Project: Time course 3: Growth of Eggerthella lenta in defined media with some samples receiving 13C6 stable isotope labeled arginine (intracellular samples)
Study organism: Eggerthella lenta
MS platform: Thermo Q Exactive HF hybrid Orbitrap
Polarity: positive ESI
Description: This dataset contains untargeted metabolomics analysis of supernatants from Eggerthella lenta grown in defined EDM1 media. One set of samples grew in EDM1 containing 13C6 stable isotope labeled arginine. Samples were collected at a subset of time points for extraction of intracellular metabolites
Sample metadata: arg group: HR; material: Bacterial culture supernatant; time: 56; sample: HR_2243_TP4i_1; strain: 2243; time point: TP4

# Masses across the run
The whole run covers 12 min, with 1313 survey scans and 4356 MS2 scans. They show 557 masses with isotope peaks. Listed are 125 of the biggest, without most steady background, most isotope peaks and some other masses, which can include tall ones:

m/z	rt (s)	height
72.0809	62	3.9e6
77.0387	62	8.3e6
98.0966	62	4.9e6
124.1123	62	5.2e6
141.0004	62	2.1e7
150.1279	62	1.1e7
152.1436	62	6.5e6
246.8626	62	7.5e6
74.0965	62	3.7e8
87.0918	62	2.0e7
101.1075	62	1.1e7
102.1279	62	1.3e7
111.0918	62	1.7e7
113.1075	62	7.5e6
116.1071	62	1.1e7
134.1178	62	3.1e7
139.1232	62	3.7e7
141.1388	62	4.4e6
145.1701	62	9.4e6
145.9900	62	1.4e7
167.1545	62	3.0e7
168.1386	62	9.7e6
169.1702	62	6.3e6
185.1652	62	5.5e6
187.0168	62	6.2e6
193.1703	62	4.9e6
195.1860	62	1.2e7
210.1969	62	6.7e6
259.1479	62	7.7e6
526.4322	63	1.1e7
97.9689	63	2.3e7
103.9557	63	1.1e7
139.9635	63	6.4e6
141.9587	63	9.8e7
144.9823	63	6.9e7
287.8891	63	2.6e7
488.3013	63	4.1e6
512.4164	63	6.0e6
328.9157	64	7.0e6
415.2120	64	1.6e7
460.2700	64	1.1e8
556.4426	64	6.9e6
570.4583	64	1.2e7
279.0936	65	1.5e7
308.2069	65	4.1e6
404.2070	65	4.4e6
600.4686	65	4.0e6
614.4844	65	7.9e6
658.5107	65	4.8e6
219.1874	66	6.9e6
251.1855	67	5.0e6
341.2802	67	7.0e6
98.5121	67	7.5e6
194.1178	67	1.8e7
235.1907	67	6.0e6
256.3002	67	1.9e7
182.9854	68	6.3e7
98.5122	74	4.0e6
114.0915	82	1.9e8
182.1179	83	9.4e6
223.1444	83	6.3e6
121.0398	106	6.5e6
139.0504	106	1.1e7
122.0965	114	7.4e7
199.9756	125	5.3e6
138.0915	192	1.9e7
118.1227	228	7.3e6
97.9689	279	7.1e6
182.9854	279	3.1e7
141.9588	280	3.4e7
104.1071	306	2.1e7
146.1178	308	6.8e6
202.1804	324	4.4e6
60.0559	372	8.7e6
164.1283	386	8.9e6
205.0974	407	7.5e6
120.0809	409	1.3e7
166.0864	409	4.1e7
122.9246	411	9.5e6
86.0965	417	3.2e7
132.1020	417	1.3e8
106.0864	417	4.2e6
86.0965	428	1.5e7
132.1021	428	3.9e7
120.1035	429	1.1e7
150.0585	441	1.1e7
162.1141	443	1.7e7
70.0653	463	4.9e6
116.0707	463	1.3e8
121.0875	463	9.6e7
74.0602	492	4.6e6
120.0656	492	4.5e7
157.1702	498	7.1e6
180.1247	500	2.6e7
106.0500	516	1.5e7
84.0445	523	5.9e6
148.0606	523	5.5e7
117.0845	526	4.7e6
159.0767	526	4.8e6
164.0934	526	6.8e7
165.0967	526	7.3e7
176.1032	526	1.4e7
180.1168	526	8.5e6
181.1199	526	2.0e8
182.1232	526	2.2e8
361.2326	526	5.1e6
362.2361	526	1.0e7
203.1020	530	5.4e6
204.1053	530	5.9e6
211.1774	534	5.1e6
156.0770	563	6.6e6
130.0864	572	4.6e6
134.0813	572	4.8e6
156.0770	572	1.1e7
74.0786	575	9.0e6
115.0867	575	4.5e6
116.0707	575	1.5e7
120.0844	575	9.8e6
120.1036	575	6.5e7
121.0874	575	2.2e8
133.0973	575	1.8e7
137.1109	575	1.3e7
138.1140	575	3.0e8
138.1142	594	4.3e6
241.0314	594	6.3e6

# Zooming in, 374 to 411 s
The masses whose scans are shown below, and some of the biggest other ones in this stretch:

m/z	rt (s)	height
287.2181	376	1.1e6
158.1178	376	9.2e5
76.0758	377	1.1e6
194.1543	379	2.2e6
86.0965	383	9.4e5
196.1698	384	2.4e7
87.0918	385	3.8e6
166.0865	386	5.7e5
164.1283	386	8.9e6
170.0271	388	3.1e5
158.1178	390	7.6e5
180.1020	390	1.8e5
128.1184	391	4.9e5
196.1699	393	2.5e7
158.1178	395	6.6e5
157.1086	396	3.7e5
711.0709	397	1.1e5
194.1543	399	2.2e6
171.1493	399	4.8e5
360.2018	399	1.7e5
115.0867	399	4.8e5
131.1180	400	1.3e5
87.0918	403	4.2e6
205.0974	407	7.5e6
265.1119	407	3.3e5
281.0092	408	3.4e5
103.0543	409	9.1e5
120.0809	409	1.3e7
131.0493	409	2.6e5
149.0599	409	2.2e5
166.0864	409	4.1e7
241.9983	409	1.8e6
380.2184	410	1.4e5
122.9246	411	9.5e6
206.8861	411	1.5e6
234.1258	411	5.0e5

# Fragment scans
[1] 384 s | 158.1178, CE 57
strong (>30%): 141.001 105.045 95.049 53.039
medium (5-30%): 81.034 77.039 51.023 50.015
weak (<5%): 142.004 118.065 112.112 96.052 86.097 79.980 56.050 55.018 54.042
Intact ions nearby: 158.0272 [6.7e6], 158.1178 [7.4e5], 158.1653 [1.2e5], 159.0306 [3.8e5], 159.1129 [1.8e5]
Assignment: Composition C8H16NO2+; not identified further. (p = 0.98).
Fragment ions: m/z 95.049 C6H7O+; m/z 81.034 C5H5O+; m/z 77.039 C6H5+; m/z 55.018 C3H3O+; m/z 53.039 C4H5+; m/z 51.023 C4H3+

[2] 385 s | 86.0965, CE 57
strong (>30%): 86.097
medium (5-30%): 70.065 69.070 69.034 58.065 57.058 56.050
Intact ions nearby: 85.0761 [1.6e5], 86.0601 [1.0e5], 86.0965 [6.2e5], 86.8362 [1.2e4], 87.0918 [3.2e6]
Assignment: Composition C5H12N+; not identified further. (p = 0.95).
Fragment ions: m/z 86.097 precursor; m/z 70.065 C4H8N+; m/z 69.070 C5H9+; m/z 58.065 C3H8N+; m/z 56.050 C3H6N+

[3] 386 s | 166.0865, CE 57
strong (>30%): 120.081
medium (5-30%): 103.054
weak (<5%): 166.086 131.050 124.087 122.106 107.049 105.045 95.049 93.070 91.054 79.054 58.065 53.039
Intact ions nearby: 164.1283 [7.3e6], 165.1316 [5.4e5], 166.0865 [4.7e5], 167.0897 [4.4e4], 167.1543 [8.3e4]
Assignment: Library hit: Phenylalanine; C9H11NO2; [M+H]+; C(=O)(O)C(N)Cc1ccccc1. Stereochemistry is not determined. Belongs to Organic acids and derivatives / Carboxylic acids and derivatives.
Fragment ions: m/z 166.086 precursor; m/z 120.081 C8H10N+ phenylalanine immonium; m/z 107.049 C7H7O+; m/z 103.054 C8H7+; m/z 95.049 C6H7O+; m/z 93.070 C7H9+ from *Cc1ccccc1; m/z 91.054 C7H7+ benzyl/tropylium; m/z 79.054 C6H7+ from *c1ccccc1; m/z 53.039 C4H5+

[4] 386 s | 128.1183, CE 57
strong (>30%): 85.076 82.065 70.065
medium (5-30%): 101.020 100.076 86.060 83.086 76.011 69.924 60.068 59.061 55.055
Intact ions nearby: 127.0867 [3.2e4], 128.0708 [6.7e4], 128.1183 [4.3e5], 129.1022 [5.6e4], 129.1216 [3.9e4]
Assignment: Composition C6H14N3+; not identified further. (p = 1.00).
Fragment ions: m/z 85.076 C4H9N2+; m/z 82.065 C5H8N+; m/z 70.065 C4H8N+; m/z 59.061 C2H7N2+; m/z 55.055 C4H7+

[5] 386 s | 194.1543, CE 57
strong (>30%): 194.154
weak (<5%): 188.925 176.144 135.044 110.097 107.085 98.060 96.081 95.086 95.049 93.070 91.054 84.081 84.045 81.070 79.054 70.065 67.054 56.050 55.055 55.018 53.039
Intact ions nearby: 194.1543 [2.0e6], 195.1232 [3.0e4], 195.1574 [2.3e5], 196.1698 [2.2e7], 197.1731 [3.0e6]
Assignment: C12H20NO+; most likely C12H19NO as [M+H]+. No structure assigned. (p = 0.86).
Structure candidates for C12H19NO [M+H]+, most likely first: 1-azatricyclo[7.3.1.05,13]tridecan-2-one, O=C1CCC2CCCC3CCCN1C32, p=15%; 4-methyl-9-azatricyclo[7.3.0.03,5]dodecan-8-one, CC1C2CCC(=O)N3CCCC3CC12, p=6%; C=CCC1CCCC(=O)N2CCCC12, p=5%; other, p=74%
Fragment ions: m/z 194.154 precursor; m/z 176.144 C12H18N+; m/z 110.097 C7H12N+; m/z 107.085 C8H11+; m/z 98.060 C5H8NO+; m/z 96.081 C6H10N+; m/z 95.086 C7H11+; m/z 95.049 C6H7O+; m/z 93.070 C7H9+; m/z 91.054 C7H7+; m/z 84.081 C5H10N+; m/z 84.045 C4H6NO+; m/z 81.070 C6H9+; m/z 79.054 C6H7+; m/z 70.065 C4H8N+; m/z 67.054 C5H7+; m/z 56.050 C3H6N+; m/z 55.055 C4H7+; m/z 55.018 C3H3O+; m/z 53.039 C4H5+

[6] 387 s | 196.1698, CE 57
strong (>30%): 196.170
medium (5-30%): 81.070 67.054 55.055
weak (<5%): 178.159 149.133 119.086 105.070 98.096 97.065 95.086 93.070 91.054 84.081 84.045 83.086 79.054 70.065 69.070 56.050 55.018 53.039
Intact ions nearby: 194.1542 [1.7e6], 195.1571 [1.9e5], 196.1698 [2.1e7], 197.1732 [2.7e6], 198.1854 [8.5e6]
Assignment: C12H22NO+; most likely C12H21NO as [M+H]+. No structure assigned. (p = 0.74).
Structure candidates for C12H21NO [M+H]+, most likely first: 5-[(E)-oct-1-enyl]pyrrolidin-2-one, CCCCCCC=CC1CCC(=O)N1, p=16%; other, p=84%
Fragment ions: m/z 196.170 precursor; m/z 178.159 C12H20N+; m/z 149.133 C11H17+; m/z 119.086 C9H11+; m/z 105.070 C8H9+; m/z 98.096 C6H12N+; m/z 97.065 C6H9O+; m/z 95.086 C7H11+; m/z 93.070 C7H9+; m/z 91.054 C7H7+; m/z 84.081 C5H10N+; m/z 84.045 C4H6NO+; m/z 83.086 C6H11+; m/z 81.070 C6H9+; m/z 79.054 C6H7+; m/z 70.065 C4H8N+; m/z 69.070 C5H9+; m/z 67.054 C5H7+; m/z 56.050 C3H6N+; m/z 55.055 C4H7+; m/z 55.018 C3H3O+; m/z 53.039 C4H5+

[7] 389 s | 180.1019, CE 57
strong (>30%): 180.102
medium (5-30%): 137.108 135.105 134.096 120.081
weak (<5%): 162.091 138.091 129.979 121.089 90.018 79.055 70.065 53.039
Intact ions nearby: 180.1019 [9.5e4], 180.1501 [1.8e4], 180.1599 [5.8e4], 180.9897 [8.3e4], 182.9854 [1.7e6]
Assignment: Composition C10H14NO2+; not identified further. (p = 1.00).
Fragment ions: m/z 180.102 precursor; m/z 138.091 C8H12NO+; m/z 135.105 C9H13N+•; m/z 134.096 C9H12N+; m/z 121.089 C8H11N+•; m/z 120.081 C8H10N+; m/z 79.055 C6H7+; m/z 70.065 C4H8N+; m/z 53.039 C4H5+

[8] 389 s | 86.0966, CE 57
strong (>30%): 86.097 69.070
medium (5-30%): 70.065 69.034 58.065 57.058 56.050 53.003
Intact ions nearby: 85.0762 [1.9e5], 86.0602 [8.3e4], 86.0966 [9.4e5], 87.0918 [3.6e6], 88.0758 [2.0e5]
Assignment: Composition C5H12N+; not identified further. (p = 1.00).
Fragment ions: m/z 86.097 precursor; m/z 70.065 C4H8N+; m/z 69.070 C5H9+; m/z 58.065 C3H8N+; m/z 56.050 C3H6N+

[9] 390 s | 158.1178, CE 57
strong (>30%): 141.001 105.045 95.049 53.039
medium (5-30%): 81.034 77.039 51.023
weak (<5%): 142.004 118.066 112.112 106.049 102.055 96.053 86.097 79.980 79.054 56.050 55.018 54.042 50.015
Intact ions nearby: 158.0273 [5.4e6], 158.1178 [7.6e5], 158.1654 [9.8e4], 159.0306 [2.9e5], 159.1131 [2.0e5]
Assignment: Composition C8H16NO2+; not identified further. (p = 0.98).
Fragment ions: m/z 95.049 C6H7O+; m/z 81.034 C5H5O+; m/z 77.039 C6H5+; m/z 53.039 C4H5+; m/z 51.023 C4H3+

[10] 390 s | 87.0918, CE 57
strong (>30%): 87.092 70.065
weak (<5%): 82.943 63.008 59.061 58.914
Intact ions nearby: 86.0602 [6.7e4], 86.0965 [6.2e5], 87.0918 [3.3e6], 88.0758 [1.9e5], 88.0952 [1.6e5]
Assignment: C4H11N2+; most likely C4H10N2 as [M+H]+. No structure assigned. (p = 0.87).
Fragment ions: m/z 87.092 precursor; m/z 70.065 C4H8N+; m/z 59.061 C2H7N2+

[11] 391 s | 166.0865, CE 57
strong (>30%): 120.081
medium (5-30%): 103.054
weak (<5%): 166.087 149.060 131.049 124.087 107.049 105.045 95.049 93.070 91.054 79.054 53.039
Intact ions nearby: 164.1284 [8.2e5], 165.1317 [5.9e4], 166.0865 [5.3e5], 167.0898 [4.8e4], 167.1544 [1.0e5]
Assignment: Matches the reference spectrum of Phenylalanine. Formula C9H11NO2, ion [M+H]+, structure NC(Cc1ccccc1)C(=O)O. Compound class: Organic acids and derivatives > Carboxylic acids and derivatives.
Fragment ions: m/z 166.087 precursor; m/z 131.049 C9H7O+; m/z 120.081 C8H10N+; m/z 107.049 C7H7O+; m/z 103.054 C8H7+; m/z 93.070 C7H9+; m/z 91.054 C7H7+; m/z 79.054 C6H7+

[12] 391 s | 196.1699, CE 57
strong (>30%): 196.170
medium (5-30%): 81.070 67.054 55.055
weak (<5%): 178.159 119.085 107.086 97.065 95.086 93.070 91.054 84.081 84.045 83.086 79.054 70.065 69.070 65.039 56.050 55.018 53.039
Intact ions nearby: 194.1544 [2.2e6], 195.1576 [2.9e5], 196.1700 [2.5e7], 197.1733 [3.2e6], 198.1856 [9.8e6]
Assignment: C12H22NO+; most likely C12H21NO as [M+H]+. No structure assigned. (p = 0.75).
Structure candidates for C12H21NO [M+H]+, most likely first: 5-[(E)-oct-1-enyl]pyrrolidin-2-one, CCCCCCC=CC1CCC(=O)N1, p=16%; other, p=84%
Fragment ions: m/z 196.170 precursor; m/z 178.159 C12H20N+; m/z 119.085 C9H11+; m/z 107.086 C8H11+; m/z 97.065 C6H9O+; m/z 95.086 C7H11+; m/z 93.070 C7H9+; m/z 91.054 C7H7+; m/z 84.081 C5H10N+; m/z 84.045 C4H6NO+; m/z 83.086 C6H11+; m/z 81.070 C6H9+; m/z 79.054 C6H7+; m/z 70.065 C4H8N+; m/z 69.070 C5H9+; m/z 67.054 C5H7+; m/z 65.039 C5H5+; m/z 56.050 C3H6N+; m/z 55.055 C4H7+; m/z 55.018 C3H3O+; m/z 53.039 C4H5+

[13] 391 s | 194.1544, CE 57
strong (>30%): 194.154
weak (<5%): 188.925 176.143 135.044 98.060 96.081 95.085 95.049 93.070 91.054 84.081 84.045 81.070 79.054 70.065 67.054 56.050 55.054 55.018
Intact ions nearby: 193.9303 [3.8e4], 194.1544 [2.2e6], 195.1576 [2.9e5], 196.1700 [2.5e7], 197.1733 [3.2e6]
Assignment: C12H20NO+; most likely C12H19NO as [M+H]+. No structure assigned. (p = 0.86).
Structure candidates for C12H19NO [M+H]+, most likely first: 1-azatricyclo[7.3.1.05,13]tridecan-2-one, O=C1CCC2CCCC3CCCN1C32, p=15%; 4-methyl-9-azatricyclo[7.3.0.03,5]dodecan-8-one, CC1C2CCC(=O)N3CCCC3CC12, p=6%; C=CCC1CCCC(=O)N2CCCC12, p=5%; other, p=74%
Fragment ions: m/z 194.154 precursor; m/z 176.143 C12H18N+; m/z 98.060 C5H8NO+; m/z 96.081 C6H10N+; m/z 95.085 C7H11+; m/z 95.049 C6H7O+; m/z 93.070 C7H9+; m/z 91.054 C7H7+; m/z 84.081 C5H10N+; m/z 84.045 C4H6NO+; m/z 81.070 C6H9+; m/z 79.054 C6H7+; m/z 70.065 C4H8N+; m/z 67.054 C5H7+; m/z 56.050 C3H6N+; m/z 55.054 C4H7+; m/z 55.018 C3H3O+

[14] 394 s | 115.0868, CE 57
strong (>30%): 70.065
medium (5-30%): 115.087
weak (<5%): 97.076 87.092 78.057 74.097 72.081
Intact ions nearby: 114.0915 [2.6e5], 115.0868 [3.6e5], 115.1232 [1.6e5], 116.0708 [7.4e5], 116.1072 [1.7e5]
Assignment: Composition C5H11N2O+; not identified further. (p = 1.00). Likely class: Carboxylic acids and derivatives.
Structure candidates, most likely first: 3-aminopiperidin-2-one, NC1CCCNC1=O as [M+H]+, p=34%; Ornithine, NCCCC(N)C(=O)O as [M+H-H2O]+, p=28%; prolinamide, NC(=O)C1CCCN1 as [M+H]+, p=7%; other, p=31%
Fragment ions: m/z 115.087 precursor; m/z 70.065 C4H8N+

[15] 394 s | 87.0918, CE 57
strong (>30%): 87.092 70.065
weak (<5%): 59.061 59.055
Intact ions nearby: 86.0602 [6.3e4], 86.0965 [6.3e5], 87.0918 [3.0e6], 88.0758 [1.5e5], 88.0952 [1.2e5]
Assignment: C4H11N2+; most likely C4H10N2 as [M+H]+. No structure assigned. (p = 0.95).
Structure candidates for C4H10N2 [M+H]+, most likely first: Piperazine, C1CNCCN1, p=35%; pyrrolidin-3-amine, NC1CCNC1, p=20%; other, p=45%
Fragment ions: m/z 87.092 precursor; m/z 70.065 C4H8N+; m/z 59.061 C2H7N2+

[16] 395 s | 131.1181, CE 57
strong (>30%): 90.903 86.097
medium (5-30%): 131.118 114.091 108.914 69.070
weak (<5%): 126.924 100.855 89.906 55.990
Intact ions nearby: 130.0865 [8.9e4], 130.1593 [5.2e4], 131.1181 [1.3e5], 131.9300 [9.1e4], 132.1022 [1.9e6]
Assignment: C6H15N2O+; most likely C6H14N2O as [M+H]+. No structure assigned. (p = 0.98). Likely class: Carboxylic acids and derivatives.
Structure candidates for C6H14N2O [M+H]+, most likely first: isoleucinamide, CCC(C)C(N)C(N)=O, p=7%; N-(5-aminopentyl)formamide, NCCCCCNC=O, p=4%; CC(C)CC(N)C(N)=O, p=4%; other, p=85%
Fragment ions: m/z 131.118 precursor; m/z 114.091 C6H12NO+; m/z 86.097 C5H12N+; m/z 69.070 C5H9+

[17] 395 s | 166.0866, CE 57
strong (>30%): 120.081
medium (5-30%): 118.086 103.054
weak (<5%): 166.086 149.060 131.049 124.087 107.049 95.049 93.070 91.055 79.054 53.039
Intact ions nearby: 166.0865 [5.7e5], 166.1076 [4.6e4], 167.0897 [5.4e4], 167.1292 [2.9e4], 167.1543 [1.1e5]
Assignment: Putatively Phenylalanine (C9H11NO2, [M+H]+): NC(Cc1ccccc1)C(=O)O. Belongs to Organic acids and derivatives / Carboxylic acids and derivatives.
Fragment ions: m/z 166.086 precursor; m/z 131.049 C9H7O+; m/z 120.081 C8H10N+; m/z 107.049 C7H7O+; m/z 103.054 C8H7+; m/z 93.070 C7H9+; m/z 91.055 C7H7+; m/z 79.054 C6H7+

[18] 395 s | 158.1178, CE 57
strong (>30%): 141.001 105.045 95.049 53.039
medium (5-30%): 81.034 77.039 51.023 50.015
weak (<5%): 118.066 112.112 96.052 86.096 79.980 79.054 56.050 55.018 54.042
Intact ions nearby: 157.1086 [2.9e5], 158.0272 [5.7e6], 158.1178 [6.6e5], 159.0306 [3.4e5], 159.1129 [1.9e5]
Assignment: Composition C8H16NO2+; not identified further. (p = 0.98).
Fragment ions: m/z 95.049 C6H7O+; m/z 81.034 C5H5O+; m/z 77.039 C6H5+; m/z 53.039 C4H5+; m/z 51.023 C4H3+

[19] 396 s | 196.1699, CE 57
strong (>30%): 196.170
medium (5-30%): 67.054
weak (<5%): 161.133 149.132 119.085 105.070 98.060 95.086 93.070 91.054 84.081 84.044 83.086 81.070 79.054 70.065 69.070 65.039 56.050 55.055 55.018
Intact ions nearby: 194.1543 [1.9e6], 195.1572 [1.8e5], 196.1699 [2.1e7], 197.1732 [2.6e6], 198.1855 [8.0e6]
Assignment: Composition C12H22NO+; not identified further. (p = 1.00).
Fragment ions: m/z 196.170 precursor; m/z 161.133 C12H17+; m/z 149.132 C11H17+; m/z 119.085 C9H11+; m/z 105.070 C8H9+; m/z 98.060 C5H8NO+; m/z 95.086 C7H11+; m/z 93.070 C7H9+; m/z 91.054 C7H7+; m/z 84.081 C5H10N+; m/z 84.044 C4H6NO+; m/z 83.086 C6H11+; m/z 81.070 C6H9+; m/z 79.054 C6H7+; m/z 70.065 C4H8N+; m/z 69.070 C5H9+; m/z 67.054 C5H7+; m/z 65.039 C5H5+; m/z 56.050 C3H6N+; m/z 55.055 C4H7+; m/z 55.018 C3H3O+

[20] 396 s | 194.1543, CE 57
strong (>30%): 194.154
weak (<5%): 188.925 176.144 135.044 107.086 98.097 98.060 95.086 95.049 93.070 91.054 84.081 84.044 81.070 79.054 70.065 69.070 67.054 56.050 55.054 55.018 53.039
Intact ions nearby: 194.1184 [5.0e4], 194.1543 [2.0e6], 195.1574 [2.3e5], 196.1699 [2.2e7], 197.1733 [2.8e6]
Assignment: C12H20NO+; most likely C12H19NO as [M+H]+. No structure assigned. (p = 0.86).
Structure candidates for C12H19NO [M+H]+, most likely first: 1-azatricyclo[7.3.1.05,13]tridecan-2-one, O=C1CCC2CCCC3CCCN1C32, p=15%; 4-methyl-9-azatricyclo[7.3.0.03,5]dodecan-8-one, CC1C2CCC(=O)N3CCCC3CC12, p=6%; C=CCC1CCCC(=O)N2CCCC12, p=5%; other, p=74%
Fragment ions: m/z 194.154 precursor; m/z 176.144 C12H18N+; m/z 107.086 C8H11+; m/z 98.097 C6H12N+; m/z 98.060 C5H8NO+; m/z 95.086 C7H11+; m/z 95.049 C6H7O+; m/z 93.070 C7H9+; m/z 91.054 C7H7+; m/z 84.081 C5H10N+; m/z 84.044 C4H6NO+; m/z 81.070 C6H9+; m/z 79.054 C6H7+; m/z 70.065 C4H8N+; m/z 69.070 C5H9+; m/z 67.054 C5H7+; m/z 56.050 C3H6N+; m/z 55.054 C4H7+; m/z 55.018 C3H3O+; m/z 53.039 C4H5+

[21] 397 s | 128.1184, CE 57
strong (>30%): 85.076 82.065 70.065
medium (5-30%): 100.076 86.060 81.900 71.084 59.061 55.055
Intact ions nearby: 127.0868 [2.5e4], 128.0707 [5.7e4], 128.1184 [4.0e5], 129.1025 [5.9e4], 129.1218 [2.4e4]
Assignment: Composition C6H14N3+; not identified further. (p = 1.00).
Fragment ions: m/z 85.076 C4H9N2+; m/z 82.065 C5H8N+; m/z 70.065 C4H8N+; m/z 59.061 C2H7N2+; m/z 55.055 C4H7+

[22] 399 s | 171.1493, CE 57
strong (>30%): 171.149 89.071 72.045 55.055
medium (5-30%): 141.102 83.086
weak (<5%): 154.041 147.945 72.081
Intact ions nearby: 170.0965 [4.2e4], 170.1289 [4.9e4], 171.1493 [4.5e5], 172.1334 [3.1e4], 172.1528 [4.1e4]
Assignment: C9H19N2O+; most likely C9H18N2O as [M+H]+. No structure assigned. (p = 0.89).
Structure candidates for C9H18N2O [M+H]+, most likely first: 3-Cyclohexyl-1,1-dimethylurea, CN(C)C(=O)NC1CCCCC1, p=28%; other, p=72%
Fragment ions: m/z 171.149 precursor; m/z 141.102 C7H13N2O+; m/z 89.071 C3H9N2O+; m/z 83.086 C6H11+; m/z 72.045 C3H6NO+; m/z 55.055 C4H7+

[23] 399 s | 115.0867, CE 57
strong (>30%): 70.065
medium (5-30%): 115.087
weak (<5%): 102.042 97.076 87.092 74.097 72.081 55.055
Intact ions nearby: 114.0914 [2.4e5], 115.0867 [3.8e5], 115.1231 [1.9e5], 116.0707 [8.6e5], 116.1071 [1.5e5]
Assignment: Composition C5H11N2O+; not identified further. (p = 1.00). Likely class: Carboxylic acids and derivatives.
Structure candidates, most likely first: 3-aminopiperidin-2-one, NC1CCCNC1=O as [M+H]+, p=34%; Ornithine, NCCCC(N)C(=O)O as [M+H-H2O]+, p=28%; prolinamide, NC(=O)C1CCCN1 as [M+H]+, p=7%; other, p=31%
Fragment ions: m/z 115.087 precursor; m/z 97.076 C5H9N2+; m/z 70.065 C4H8N+

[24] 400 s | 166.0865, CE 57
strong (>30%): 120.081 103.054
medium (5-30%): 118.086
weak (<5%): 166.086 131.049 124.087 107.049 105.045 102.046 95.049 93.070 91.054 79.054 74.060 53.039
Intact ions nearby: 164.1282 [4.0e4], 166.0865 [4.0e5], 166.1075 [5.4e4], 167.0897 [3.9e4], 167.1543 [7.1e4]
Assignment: [M+H]+ of Phenylalanine (C9H11NO2); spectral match. NC(Cc1ccccc1)C(=O)O. (Carboxylic acids and derivatives).
Fragment ions: m/z 166.086 precursor; m/z 120.081 C8H10N+ phenylalanine immonium; m/z 107.049 C7H7O+; m/z 103.054 C8H7+; m/z 95.049 C6H7O+; m/z 93.070 C7H9+ from *Cc1ccccc1; m/z 91.054 C7H7+ benzyl/tropylium; m/z 79.054 C6H7+ from *c1ccccc1; m/z 53.039 C4H5+

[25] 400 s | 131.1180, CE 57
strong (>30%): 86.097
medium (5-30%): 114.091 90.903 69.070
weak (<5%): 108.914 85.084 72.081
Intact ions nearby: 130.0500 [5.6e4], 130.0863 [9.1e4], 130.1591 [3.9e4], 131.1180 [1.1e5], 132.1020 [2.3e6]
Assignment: Composition C6H15N2O+; not identified further. (p = 1.00). Likely class: Carboxylic acids and derivatives.
Structure candidates for C6H14N2O [M+H]+, most likely first: N-(5-aminopentyl)formamide, NCCCCCNC=O, p=15%; other, p=85%
Fragment ions: m/z 114.091 C6H12NO+; m/z 86.097 C5H12N+; m/z 72.081 C4H10N+; m/z 69.070 C5H9+

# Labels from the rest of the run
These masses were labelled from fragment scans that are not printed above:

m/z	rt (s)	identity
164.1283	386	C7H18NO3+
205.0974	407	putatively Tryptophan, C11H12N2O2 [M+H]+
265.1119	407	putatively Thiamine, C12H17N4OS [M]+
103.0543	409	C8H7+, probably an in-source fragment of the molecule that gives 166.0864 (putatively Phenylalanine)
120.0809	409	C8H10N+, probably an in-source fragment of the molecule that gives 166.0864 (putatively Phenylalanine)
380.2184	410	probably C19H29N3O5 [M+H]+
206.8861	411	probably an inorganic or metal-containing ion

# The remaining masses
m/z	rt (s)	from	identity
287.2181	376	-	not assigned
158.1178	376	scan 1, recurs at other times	C8H16NO2+ (perhaps background, or a peak's tail)
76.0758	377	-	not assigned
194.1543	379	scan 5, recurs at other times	probably C12H19NO [M+H]+ (perhaps background, or a peak's tail)
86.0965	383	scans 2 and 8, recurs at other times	C5H12N+ (perhaps background, or a peak's tail)
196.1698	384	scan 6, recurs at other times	probably C12H21NO [M+H]+ (perhaps background, or a peak's tail)
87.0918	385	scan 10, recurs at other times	probably C4H10N2 [M+H]+ (perhaps background, or a peak's tail)
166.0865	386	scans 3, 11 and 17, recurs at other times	putatively Phenylalanine, C9H11NO2 [M+H]+ (perhaps background, or a peak's tail)
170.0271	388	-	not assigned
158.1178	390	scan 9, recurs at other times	C8H16NO2+ (perhaps background, or a peak's tail)
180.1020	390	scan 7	C10H14NO2+
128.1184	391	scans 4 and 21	C6H14N3+
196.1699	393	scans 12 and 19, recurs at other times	probably C12H21NO [M+H]+ (perhaps background, or a peak's tail)
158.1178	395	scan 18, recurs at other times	C8H16NO2+ (perhaps background, or a peak's tail)
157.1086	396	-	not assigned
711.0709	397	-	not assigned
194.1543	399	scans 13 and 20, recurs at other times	probably C12H19NO [M+H]+ (perhaps background, or a peak's tail)
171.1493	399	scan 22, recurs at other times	probably C9H18N2O [M+H]+ (perhaps background, or a peak's tail)
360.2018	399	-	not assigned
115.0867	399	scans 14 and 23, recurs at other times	C5H11N2O+ (perhaps background, or a peak's tail)
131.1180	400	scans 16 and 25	probably C6H14N2O [M+H]+
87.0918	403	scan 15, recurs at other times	probably C4H10N2 [M+H]+ (perhaps background, or a peak's tail)
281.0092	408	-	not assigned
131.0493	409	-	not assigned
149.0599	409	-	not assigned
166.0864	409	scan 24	putatively Phenylalanine, C9H11NO2 [M+H]+
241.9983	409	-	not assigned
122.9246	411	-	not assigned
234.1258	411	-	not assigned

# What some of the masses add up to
- At 409 s, 3 masses probably come from one molecule, putatively Phenylalanine (C9H11NO2): 166.0864 [M+H]+, 103.0543 fragment and 120.0809 fragment.